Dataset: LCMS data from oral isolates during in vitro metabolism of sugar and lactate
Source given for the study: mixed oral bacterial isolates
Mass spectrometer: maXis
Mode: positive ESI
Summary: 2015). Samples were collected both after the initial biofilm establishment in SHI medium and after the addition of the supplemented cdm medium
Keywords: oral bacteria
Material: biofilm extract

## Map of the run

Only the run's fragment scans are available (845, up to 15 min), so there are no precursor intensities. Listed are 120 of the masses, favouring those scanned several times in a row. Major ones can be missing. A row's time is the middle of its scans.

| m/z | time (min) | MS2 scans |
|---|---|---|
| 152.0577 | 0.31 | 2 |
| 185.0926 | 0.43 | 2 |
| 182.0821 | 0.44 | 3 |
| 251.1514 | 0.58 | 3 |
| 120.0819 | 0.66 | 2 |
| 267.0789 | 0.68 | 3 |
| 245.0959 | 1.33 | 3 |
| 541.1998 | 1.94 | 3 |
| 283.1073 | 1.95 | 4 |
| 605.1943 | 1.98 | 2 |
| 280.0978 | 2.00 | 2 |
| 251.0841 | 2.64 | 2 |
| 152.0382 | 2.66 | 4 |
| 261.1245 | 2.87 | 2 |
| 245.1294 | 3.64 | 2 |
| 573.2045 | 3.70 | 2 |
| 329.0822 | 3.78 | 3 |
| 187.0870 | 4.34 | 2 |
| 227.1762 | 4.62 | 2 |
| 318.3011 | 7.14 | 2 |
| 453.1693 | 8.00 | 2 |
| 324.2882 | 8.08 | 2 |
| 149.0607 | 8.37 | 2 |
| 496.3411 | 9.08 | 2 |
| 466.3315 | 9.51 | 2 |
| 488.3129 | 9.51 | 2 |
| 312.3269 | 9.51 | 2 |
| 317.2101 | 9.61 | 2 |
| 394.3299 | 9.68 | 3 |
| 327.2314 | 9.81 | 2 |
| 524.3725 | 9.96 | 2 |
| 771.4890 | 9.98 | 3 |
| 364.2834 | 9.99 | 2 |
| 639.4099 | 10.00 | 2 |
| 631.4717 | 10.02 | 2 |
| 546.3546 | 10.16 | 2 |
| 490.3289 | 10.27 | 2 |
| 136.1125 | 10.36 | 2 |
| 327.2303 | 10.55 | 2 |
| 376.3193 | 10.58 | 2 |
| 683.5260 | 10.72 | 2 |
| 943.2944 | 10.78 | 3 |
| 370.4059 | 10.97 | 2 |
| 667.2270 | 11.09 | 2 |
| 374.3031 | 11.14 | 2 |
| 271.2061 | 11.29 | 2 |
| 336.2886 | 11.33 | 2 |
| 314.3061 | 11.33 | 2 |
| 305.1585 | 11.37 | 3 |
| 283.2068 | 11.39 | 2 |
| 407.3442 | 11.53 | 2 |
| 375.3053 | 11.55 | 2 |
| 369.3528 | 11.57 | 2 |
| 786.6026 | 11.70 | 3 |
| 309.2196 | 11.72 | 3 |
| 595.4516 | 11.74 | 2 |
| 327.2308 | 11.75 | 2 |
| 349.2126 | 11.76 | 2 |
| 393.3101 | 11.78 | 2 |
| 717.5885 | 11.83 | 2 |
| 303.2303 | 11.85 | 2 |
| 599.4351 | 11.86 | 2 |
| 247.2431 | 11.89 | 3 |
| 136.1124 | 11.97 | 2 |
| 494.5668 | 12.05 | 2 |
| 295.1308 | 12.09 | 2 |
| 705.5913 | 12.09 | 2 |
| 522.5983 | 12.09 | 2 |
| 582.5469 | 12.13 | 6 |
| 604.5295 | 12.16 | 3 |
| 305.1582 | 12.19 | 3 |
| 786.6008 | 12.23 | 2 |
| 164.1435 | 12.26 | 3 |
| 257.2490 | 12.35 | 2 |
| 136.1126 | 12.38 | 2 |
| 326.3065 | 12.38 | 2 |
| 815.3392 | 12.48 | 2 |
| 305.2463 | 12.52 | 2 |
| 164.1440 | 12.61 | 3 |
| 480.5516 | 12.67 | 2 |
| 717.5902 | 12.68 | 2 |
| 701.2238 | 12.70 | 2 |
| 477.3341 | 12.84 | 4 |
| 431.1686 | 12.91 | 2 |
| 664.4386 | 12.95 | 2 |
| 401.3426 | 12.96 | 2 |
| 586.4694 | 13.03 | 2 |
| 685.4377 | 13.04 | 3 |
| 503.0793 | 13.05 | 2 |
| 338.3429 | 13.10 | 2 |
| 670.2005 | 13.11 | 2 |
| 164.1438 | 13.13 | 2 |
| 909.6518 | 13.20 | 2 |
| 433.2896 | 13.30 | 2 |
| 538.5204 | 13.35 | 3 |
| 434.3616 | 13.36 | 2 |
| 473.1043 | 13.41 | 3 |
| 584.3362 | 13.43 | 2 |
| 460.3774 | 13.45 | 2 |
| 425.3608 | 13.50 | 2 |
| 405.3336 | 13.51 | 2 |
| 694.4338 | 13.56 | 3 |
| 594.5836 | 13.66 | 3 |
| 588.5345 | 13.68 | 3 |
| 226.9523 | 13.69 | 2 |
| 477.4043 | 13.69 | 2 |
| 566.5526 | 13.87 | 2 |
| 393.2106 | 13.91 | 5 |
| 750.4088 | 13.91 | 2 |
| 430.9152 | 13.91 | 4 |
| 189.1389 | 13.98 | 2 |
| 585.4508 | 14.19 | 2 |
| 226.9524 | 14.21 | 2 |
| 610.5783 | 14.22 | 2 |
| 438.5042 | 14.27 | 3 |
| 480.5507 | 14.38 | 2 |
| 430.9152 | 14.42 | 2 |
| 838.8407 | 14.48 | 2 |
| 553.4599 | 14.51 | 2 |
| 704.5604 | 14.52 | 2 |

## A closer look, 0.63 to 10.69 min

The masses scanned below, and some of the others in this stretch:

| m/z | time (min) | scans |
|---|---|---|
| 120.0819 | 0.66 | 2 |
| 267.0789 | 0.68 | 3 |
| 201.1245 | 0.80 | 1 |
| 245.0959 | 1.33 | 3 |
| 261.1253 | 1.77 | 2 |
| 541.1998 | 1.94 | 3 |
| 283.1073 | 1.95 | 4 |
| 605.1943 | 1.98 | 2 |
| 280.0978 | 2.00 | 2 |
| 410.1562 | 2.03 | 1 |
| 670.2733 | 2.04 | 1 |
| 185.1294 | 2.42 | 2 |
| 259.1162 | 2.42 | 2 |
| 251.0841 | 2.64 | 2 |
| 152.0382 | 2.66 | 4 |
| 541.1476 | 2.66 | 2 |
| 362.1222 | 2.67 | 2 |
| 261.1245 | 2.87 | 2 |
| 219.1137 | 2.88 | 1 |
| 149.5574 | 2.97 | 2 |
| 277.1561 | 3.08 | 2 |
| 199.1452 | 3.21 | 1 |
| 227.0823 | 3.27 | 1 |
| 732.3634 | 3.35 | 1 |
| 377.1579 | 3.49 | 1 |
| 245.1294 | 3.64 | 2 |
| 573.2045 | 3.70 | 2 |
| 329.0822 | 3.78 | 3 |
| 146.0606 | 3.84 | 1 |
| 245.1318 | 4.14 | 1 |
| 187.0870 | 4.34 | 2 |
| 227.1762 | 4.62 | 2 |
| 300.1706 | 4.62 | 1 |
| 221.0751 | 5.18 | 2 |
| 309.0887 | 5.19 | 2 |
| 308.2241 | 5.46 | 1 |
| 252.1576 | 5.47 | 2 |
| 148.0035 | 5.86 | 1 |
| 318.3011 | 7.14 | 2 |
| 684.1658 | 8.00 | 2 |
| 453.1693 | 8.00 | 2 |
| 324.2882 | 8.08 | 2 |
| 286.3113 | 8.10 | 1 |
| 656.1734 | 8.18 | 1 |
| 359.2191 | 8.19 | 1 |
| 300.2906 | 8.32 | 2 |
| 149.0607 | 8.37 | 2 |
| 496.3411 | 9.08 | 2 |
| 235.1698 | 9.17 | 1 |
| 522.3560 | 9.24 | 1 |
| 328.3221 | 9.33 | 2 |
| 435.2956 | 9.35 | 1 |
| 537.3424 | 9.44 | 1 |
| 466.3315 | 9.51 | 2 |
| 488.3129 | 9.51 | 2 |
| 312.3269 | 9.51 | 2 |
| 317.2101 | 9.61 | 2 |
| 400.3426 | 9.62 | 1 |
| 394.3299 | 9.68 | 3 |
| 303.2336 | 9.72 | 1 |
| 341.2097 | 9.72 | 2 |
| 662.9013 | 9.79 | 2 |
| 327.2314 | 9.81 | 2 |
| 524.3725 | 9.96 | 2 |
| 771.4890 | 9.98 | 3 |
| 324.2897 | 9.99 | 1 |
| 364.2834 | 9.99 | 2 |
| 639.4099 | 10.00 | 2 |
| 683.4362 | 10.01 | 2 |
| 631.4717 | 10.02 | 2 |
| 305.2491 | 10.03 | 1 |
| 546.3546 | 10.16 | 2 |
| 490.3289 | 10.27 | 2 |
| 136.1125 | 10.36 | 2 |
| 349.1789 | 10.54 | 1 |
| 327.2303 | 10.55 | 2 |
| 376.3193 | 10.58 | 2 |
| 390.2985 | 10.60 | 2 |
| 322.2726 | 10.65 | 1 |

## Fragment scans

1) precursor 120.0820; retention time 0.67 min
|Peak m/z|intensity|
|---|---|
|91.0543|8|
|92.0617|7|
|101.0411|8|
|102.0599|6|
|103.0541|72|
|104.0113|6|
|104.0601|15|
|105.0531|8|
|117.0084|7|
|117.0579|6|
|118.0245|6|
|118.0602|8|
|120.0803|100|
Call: Ion formula C8H10N+; adduct and structure open. A better scan would help confirm this.
Peaks: 120.0803: precursor | 103.0541: C8H7+ | 91.0543: C7H7+

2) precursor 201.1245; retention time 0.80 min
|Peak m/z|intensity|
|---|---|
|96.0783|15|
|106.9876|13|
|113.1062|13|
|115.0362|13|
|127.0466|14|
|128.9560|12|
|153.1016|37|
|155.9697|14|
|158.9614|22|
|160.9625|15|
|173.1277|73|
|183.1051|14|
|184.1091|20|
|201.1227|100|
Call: Tentative composition C9H17N2O3+. A better scan would help confirm this. Some main peaks are unassigned, so the spectrum may be mixed.

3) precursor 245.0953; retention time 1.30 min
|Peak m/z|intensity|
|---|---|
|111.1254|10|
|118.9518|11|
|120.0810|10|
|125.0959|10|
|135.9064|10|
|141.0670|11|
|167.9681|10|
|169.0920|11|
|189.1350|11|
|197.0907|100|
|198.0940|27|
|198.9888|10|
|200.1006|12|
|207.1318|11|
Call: Likely formula C10H16N2O3S ([M+H]+, ion C10H17N2O3S+). A better scan would help confirm this.
Peaks: 197.0907: C9H13N2O3+ | 141.0670: C6H9N2O2+ | 125.0959: C8H13O+ | 120.0810: C8H10N+
Possible structures for C10H16N2O3S [M+H]+ (probability): 0.48 CSCCC1NC(=O)C2CC(O)CN2C1=O | 0.52 not listed

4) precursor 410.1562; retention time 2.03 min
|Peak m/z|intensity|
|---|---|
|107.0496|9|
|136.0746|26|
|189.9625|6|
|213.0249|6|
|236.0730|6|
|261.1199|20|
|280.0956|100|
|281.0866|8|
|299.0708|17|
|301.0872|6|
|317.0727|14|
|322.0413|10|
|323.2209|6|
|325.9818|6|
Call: Formula candidates: C22H24N3O3S+, score 0.22.

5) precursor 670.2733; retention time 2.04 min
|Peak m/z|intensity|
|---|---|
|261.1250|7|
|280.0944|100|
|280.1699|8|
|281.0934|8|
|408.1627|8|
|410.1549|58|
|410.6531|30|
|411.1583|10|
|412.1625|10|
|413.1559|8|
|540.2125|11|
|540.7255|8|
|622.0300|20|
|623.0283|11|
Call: Formula candidates: C31H44NO15+, score 0.11.

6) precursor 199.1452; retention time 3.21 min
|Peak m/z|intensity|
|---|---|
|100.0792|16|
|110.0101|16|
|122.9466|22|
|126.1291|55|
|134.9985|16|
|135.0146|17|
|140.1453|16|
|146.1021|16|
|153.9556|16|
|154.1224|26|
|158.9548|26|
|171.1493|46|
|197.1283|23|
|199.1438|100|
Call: Neutral losses: CO to 171.1493, CH3NO to 154.1224. By mass alone: 126.1291 C8H16N+.

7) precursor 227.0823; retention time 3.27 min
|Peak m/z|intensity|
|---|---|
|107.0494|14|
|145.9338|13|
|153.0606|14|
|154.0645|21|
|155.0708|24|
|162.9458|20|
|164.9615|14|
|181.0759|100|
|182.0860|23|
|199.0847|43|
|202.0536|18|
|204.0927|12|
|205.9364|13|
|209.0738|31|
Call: Neutral losses: CO to 199.0847, CH2O2 to 181.0759.

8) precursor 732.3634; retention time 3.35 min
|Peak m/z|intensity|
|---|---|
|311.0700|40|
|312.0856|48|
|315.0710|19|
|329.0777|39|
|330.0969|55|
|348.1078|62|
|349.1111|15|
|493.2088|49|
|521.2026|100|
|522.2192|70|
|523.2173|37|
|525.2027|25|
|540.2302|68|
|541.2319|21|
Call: Formula candidates: C38H54NO13+, score 0.15.

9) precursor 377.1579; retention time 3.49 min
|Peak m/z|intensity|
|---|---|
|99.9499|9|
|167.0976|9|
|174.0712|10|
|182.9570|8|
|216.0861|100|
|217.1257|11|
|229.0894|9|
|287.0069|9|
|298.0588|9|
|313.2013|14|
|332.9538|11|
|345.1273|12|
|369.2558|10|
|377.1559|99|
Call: Tentatively COC(=O)NC(CCc1c(C)nc2n(C)c3nc[nH]c3c(=O)n12)C(=O)OC (C16H20N6O5, [M+H]+). A better scan would help confirm this.
Peaks: 377.1559: precursor | 345.1273: C15H17N6O4+
Possible structures for C16H20N6O5 [M+H]+ (probability): 0.62 COC(=O)NC(CCc1c(C)nc2n(C)c3nc[nH]c3c(=O)n12)C(=O)OC | 0.38 not listed

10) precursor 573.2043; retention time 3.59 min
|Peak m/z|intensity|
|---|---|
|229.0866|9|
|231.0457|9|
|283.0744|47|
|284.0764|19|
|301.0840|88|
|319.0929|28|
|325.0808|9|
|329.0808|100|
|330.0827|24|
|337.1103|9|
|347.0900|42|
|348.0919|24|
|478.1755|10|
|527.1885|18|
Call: Formula candidates: C26H39O10P2+, score 0.23.

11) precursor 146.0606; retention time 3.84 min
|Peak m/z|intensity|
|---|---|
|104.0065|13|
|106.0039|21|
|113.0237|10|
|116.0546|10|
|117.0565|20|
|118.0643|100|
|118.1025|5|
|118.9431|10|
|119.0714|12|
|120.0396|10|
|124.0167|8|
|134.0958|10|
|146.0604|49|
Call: Ion formula C9H8NO+; adduct and structure open. A better scan would help confirm this.
Peaks: 146.0604: precursor | 118.0643: C8H8N+

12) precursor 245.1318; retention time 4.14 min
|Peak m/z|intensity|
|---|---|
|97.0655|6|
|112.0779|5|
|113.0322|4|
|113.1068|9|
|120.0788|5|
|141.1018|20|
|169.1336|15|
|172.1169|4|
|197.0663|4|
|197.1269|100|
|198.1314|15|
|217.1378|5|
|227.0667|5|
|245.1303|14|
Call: Formula candidates: C11H21N2O2S+, score 0.46; C14H17N2O2+, score 0.10. Neutral losses: CH4S to 197.1269. By mass alone: 113.1068 C6H13N2+.

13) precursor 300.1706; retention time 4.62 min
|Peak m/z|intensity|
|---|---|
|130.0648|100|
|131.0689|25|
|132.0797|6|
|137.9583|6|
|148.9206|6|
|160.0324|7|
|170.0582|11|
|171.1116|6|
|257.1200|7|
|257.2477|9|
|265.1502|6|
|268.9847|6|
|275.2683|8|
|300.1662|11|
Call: Tentative composition C17H22N3O2+.
Peaks: 171.1116: C8H15N2O2+ | 170.0582: C11H8NO+ | 132.0797: C9H10N+ | 130.0648: C9H8N+

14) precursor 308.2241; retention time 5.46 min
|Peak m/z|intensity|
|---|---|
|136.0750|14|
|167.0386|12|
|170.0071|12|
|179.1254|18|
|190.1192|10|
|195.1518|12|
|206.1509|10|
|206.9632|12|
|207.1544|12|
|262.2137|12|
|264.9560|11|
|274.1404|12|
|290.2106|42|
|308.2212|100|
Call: Tentative composition C18H30NO3+.

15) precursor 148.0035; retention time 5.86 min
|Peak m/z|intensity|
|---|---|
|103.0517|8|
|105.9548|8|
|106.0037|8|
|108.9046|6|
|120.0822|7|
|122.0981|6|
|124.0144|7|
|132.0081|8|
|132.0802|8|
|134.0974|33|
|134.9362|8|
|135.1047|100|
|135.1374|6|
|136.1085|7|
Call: Tentative composition C2H7NNaO3S+. Some main peaks are unassigned, so the spectrum may be mixed.

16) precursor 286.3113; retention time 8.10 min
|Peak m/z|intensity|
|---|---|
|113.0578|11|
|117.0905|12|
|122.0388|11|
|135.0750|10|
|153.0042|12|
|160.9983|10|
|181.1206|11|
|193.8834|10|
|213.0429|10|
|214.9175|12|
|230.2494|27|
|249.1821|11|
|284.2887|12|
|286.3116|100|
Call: Tentative composition C18H40NO+. A better scan would help confirm this. Some main peaks are unassigned, so the spectrum may be mixed.

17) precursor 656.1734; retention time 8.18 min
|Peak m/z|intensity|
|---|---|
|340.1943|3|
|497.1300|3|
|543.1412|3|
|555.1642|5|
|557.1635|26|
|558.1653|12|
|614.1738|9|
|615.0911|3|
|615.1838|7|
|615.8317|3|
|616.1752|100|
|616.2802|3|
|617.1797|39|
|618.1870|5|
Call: Formula candidates: C26H36NNaO15P+, score 0.22.

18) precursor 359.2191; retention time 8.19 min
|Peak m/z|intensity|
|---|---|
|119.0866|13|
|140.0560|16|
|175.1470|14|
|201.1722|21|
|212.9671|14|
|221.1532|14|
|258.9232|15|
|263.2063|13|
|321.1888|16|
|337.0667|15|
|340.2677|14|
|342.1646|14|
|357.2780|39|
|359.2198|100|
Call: Tentative composition C20H32NaO4+. A better scan would help confirm this. Some main peaks are unassigned, so the spectrum may be mixed.

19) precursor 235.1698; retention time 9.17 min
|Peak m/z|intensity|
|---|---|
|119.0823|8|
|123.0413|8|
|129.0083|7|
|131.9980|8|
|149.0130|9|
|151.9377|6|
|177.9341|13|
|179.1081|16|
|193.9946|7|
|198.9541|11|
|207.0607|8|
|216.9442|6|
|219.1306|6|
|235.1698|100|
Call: Tentative composition C15H23O2+. A better scan would help confirm this.

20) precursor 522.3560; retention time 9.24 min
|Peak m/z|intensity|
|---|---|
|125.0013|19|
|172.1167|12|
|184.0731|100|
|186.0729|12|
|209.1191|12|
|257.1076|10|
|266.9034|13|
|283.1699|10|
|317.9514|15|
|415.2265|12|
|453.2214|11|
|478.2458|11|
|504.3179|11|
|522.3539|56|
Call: Tentative composition C26H53NO7P+.
Peaks: 522.3539: precursor | 283.1699: C19H23O2+ | 125.0013: C2H6O4P+

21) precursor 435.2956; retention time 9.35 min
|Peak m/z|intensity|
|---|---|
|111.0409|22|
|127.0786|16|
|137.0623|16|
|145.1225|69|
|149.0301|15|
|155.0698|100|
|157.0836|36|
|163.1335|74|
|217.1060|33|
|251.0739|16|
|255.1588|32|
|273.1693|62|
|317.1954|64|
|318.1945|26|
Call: Likely Bis[2-(2-butoxyethoxy)ethyl] hexandioate, CCCCOCCOCCOC(=O)CCCCC(=O)OCCOCCOCCCC or a close isomer (C22H42O8, [M+H]+).
Peaks: 317.1954: C16H29O6+ | 273.1693: C14H25O5+ | 251.0739: C9H15O8+ | 217.1060: C10H17O5+ | 163.1335: C8H19O3+ | 155.0698: C8H11O3+ | 145.1225: C8H17O2+
Possible structures for C22H42O8 [M+H]+ (probability): 0.43 Bis[2-(2-butoxyethoxy)ethyl] hexandioate, CCCCOCCOCCOC(=O)CCCCC(=O)OCCOCCOCCCC | 0.04 bis[2-(4-ethoxybutoxy)ethyl] hexanedioate, CCOCCCCOCCOC(=O)CCCCC(=O)OCCOCCCCOCC | 0.53 not listed

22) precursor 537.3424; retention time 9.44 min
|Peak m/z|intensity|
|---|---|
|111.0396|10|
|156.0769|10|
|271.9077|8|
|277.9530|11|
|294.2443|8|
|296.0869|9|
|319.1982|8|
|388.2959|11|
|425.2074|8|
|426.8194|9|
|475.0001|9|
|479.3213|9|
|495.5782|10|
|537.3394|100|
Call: Tentative composition C28H50NaO8+. A better scan would help confirm this.

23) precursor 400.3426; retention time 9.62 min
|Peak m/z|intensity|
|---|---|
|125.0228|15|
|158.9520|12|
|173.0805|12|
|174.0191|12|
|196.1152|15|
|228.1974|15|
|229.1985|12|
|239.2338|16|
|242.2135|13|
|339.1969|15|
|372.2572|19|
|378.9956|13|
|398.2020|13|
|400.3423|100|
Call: Tentative composition C23H46NO4+. Some main peaks are unassigned, so the spectrum may be mixed.

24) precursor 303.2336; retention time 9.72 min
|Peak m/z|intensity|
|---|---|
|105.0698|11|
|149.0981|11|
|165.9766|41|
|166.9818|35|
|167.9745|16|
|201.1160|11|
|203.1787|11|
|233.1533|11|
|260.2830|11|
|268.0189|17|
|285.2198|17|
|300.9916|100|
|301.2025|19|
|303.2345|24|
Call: Tentative composition C20H31O2+. Some main peaks are unassigned, so the spectrum may be mixed.

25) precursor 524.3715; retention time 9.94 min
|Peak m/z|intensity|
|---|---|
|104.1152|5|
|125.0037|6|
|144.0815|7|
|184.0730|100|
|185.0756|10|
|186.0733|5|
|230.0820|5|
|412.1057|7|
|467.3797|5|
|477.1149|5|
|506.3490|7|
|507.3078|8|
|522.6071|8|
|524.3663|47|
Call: Ion formula C26H55NO7P+; adduct and structure open.
Peaks: 524.3663: precursor | 184.0730: C5H15NO4P+ | 144.0815: C10H10N+

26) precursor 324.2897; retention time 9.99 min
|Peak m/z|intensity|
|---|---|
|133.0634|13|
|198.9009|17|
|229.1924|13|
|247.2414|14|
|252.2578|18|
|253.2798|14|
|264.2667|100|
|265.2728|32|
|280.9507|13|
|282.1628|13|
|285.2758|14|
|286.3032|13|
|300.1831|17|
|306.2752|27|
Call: Tentative composition C20H38NO2+.

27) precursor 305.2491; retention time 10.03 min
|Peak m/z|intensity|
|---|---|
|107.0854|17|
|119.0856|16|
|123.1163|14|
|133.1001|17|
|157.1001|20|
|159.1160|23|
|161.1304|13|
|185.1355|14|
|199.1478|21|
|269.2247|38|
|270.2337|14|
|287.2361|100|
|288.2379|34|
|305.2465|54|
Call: Ion formula C20H33O2+; adduct and structure open.
Peaks: 305.2465: precursor | 287.2361: C20H31O+ | 269.2247: C20H29+ | 161.1304: C12H17+ | 159.1160: C12H15+ | 157.1001: C12H13+ | 133.1001: C10H13+ | 123.1163: C9H15+ | 119.0856: C9H11+ | 107.0854: C8H11+
Possible structures for C20H32O2 [M+H]+ (probability): 0.09 mestanolone, CC12CCC(=O)CC1CCC1C2CCC2(C)C1CCC2(C)O | 0.04 Drostanolone, CC1CC2(C)C(CCC3C4CCC(O)C4(C)CCC32)CC1=O | 0.87 not listed

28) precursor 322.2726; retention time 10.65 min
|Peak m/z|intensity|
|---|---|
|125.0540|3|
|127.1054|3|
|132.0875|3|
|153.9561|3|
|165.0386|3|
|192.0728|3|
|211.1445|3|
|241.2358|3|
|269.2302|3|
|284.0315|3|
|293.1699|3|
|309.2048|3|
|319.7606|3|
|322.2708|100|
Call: Tentative composition C20H36NO2+. A better scan would help confirm this.

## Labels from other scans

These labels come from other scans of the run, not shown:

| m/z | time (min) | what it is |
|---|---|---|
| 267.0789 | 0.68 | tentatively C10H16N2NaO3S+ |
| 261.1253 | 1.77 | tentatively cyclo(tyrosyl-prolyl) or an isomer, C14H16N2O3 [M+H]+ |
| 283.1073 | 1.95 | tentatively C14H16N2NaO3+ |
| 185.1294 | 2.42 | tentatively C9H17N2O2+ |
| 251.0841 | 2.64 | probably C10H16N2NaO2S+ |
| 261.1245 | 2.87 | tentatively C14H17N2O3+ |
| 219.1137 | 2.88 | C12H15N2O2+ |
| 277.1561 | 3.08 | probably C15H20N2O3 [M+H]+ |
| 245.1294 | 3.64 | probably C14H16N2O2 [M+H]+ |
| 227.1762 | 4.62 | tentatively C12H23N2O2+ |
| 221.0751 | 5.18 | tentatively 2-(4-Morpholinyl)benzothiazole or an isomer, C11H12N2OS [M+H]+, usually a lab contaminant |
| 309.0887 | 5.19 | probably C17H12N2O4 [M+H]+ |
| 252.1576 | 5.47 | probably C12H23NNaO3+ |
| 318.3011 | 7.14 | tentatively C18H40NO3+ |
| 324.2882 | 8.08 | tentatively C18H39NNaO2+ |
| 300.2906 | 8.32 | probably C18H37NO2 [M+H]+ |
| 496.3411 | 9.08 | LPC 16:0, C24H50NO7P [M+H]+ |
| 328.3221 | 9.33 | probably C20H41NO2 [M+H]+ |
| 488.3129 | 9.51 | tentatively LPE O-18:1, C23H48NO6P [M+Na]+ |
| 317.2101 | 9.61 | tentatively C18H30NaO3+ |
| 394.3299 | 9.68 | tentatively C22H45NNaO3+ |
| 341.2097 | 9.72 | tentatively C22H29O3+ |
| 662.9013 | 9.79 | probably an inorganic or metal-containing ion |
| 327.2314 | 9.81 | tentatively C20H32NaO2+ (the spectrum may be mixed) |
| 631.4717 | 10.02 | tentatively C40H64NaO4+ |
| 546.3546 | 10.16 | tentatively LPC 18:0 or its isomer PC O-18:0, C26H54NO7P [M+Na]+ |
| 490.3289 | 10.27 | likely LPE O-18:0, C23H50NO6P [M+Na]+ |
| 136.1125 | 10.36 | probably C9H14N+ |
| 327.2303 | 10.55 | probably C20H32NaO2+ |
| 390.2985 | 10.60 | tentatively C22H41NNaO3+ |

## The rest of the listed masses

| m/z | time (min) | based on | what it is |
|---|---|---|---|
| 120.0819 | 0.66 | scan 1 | probably C8H10N+ |
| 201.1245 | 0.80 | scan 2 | tentatively C9H17N2O3+ (the spectrum may be mixed) |
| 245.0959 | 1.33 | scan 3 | probably C10H16N2O3S [M+H]+ |
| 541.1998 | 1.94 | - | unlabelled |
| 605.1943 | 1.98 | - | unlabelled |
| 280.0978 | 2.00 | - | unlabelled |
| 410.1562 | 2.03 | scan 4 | unlabelled |
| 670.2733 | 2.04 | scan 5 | unlabelled |
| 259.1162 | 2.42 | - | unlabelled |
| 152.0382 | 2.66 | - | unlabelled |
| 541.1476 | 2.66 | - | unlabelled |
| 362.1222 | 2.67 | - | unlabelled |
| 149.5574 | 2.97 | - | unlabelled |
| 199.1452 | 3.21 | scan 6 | unlabelled |
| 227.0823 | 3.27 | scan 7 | unlabelled |
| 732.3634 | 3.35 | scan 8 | unlabelled |
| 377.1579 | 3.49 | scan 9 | tentatively COC(=O)NC(CCc1c(C)nc2n(C)c3nc[nH]c3c(=O)n12)C(=O)OC, C16H20N6O5 [M+H]+ |
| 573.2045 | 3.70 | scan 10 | unlabelled |
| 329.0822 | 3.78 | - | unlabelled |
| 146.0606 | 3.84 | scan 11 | probably C9H8NO+ |
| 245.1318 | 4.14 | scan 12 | unlabelled |
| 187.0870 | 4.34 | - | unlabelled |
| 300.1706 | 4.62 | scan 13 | tentatively C17H22N3O2+ |
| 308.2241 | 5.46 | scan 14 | tentatively C18H30NO3+ |
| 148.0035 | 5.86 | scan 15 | tentatively C2H7NNaO3S+ (the spectrum may be mixed) |
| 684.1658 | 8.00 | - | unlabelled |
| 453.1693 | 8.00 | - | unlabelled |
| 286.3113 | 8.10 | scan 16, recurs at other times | tentatively C18H40NO+ (the spectrum may be mixed) (perhaps background, or a peak's tail) |
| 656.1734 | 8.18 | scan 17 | unlabelled |
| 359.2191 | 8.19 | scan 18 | tentatively C20H32NaO4+ (the spectrum may be mixed) |
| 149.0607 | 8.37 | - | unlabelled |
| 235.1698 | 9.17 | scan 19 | tentatively C15H23O2+ |
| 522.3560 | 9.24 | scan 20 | tentatively C26H53NO7P+ |
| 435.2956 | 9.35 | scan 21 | likely Bis[2-(2-butoxyethoxy)ethyl] hexandioate or an isomer, C22H42O8 [M+H]+, usually a lab contaminant |
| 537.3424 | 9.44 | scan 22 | tentatively C28H50NaO8+ |
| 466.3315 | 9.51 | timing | probably [M+H]+ of the molecule that gives 488.3129 (tentatively LPE O-18:1) |
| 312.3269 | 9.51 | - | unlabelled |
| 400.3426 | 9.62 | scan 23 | tentatively C23H46NO4+ (the spectrum may be mixed) |
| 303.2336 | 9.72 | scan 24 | tentatively C20H31O2+ (the spectrum may be mixed) |
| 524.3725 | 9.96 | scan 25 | C26H55NO7P+ |
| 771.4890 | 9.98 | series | likely an ethoxylated polymer, in a series 44.026 Da apart in neutral mass |
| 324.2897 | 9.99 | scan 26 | tentatively C20H38NO2+ |
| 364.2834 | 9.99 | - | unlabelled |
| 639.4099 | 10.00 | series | likely an ethoxylated polymer, in a series 44.026 Da apart in neutral mass |
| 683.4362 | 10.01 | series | likely an ethoxylated polymer, in a series 44.026 Da apart in neutral mass |
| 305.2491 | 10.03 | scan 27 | C20H33O2+ |
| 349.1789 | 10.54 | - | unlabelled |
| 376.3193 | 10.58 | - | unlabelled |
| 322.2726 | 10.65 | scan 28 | tentatively C20H36NO2+ |

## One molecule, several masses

- At 9.51 min, 2 masses probably come from one molecule, tentatively LPE O-18:1 (C23H48NO6P): 488.3129 [M+Na]+ and 466.3315 [M+H]+.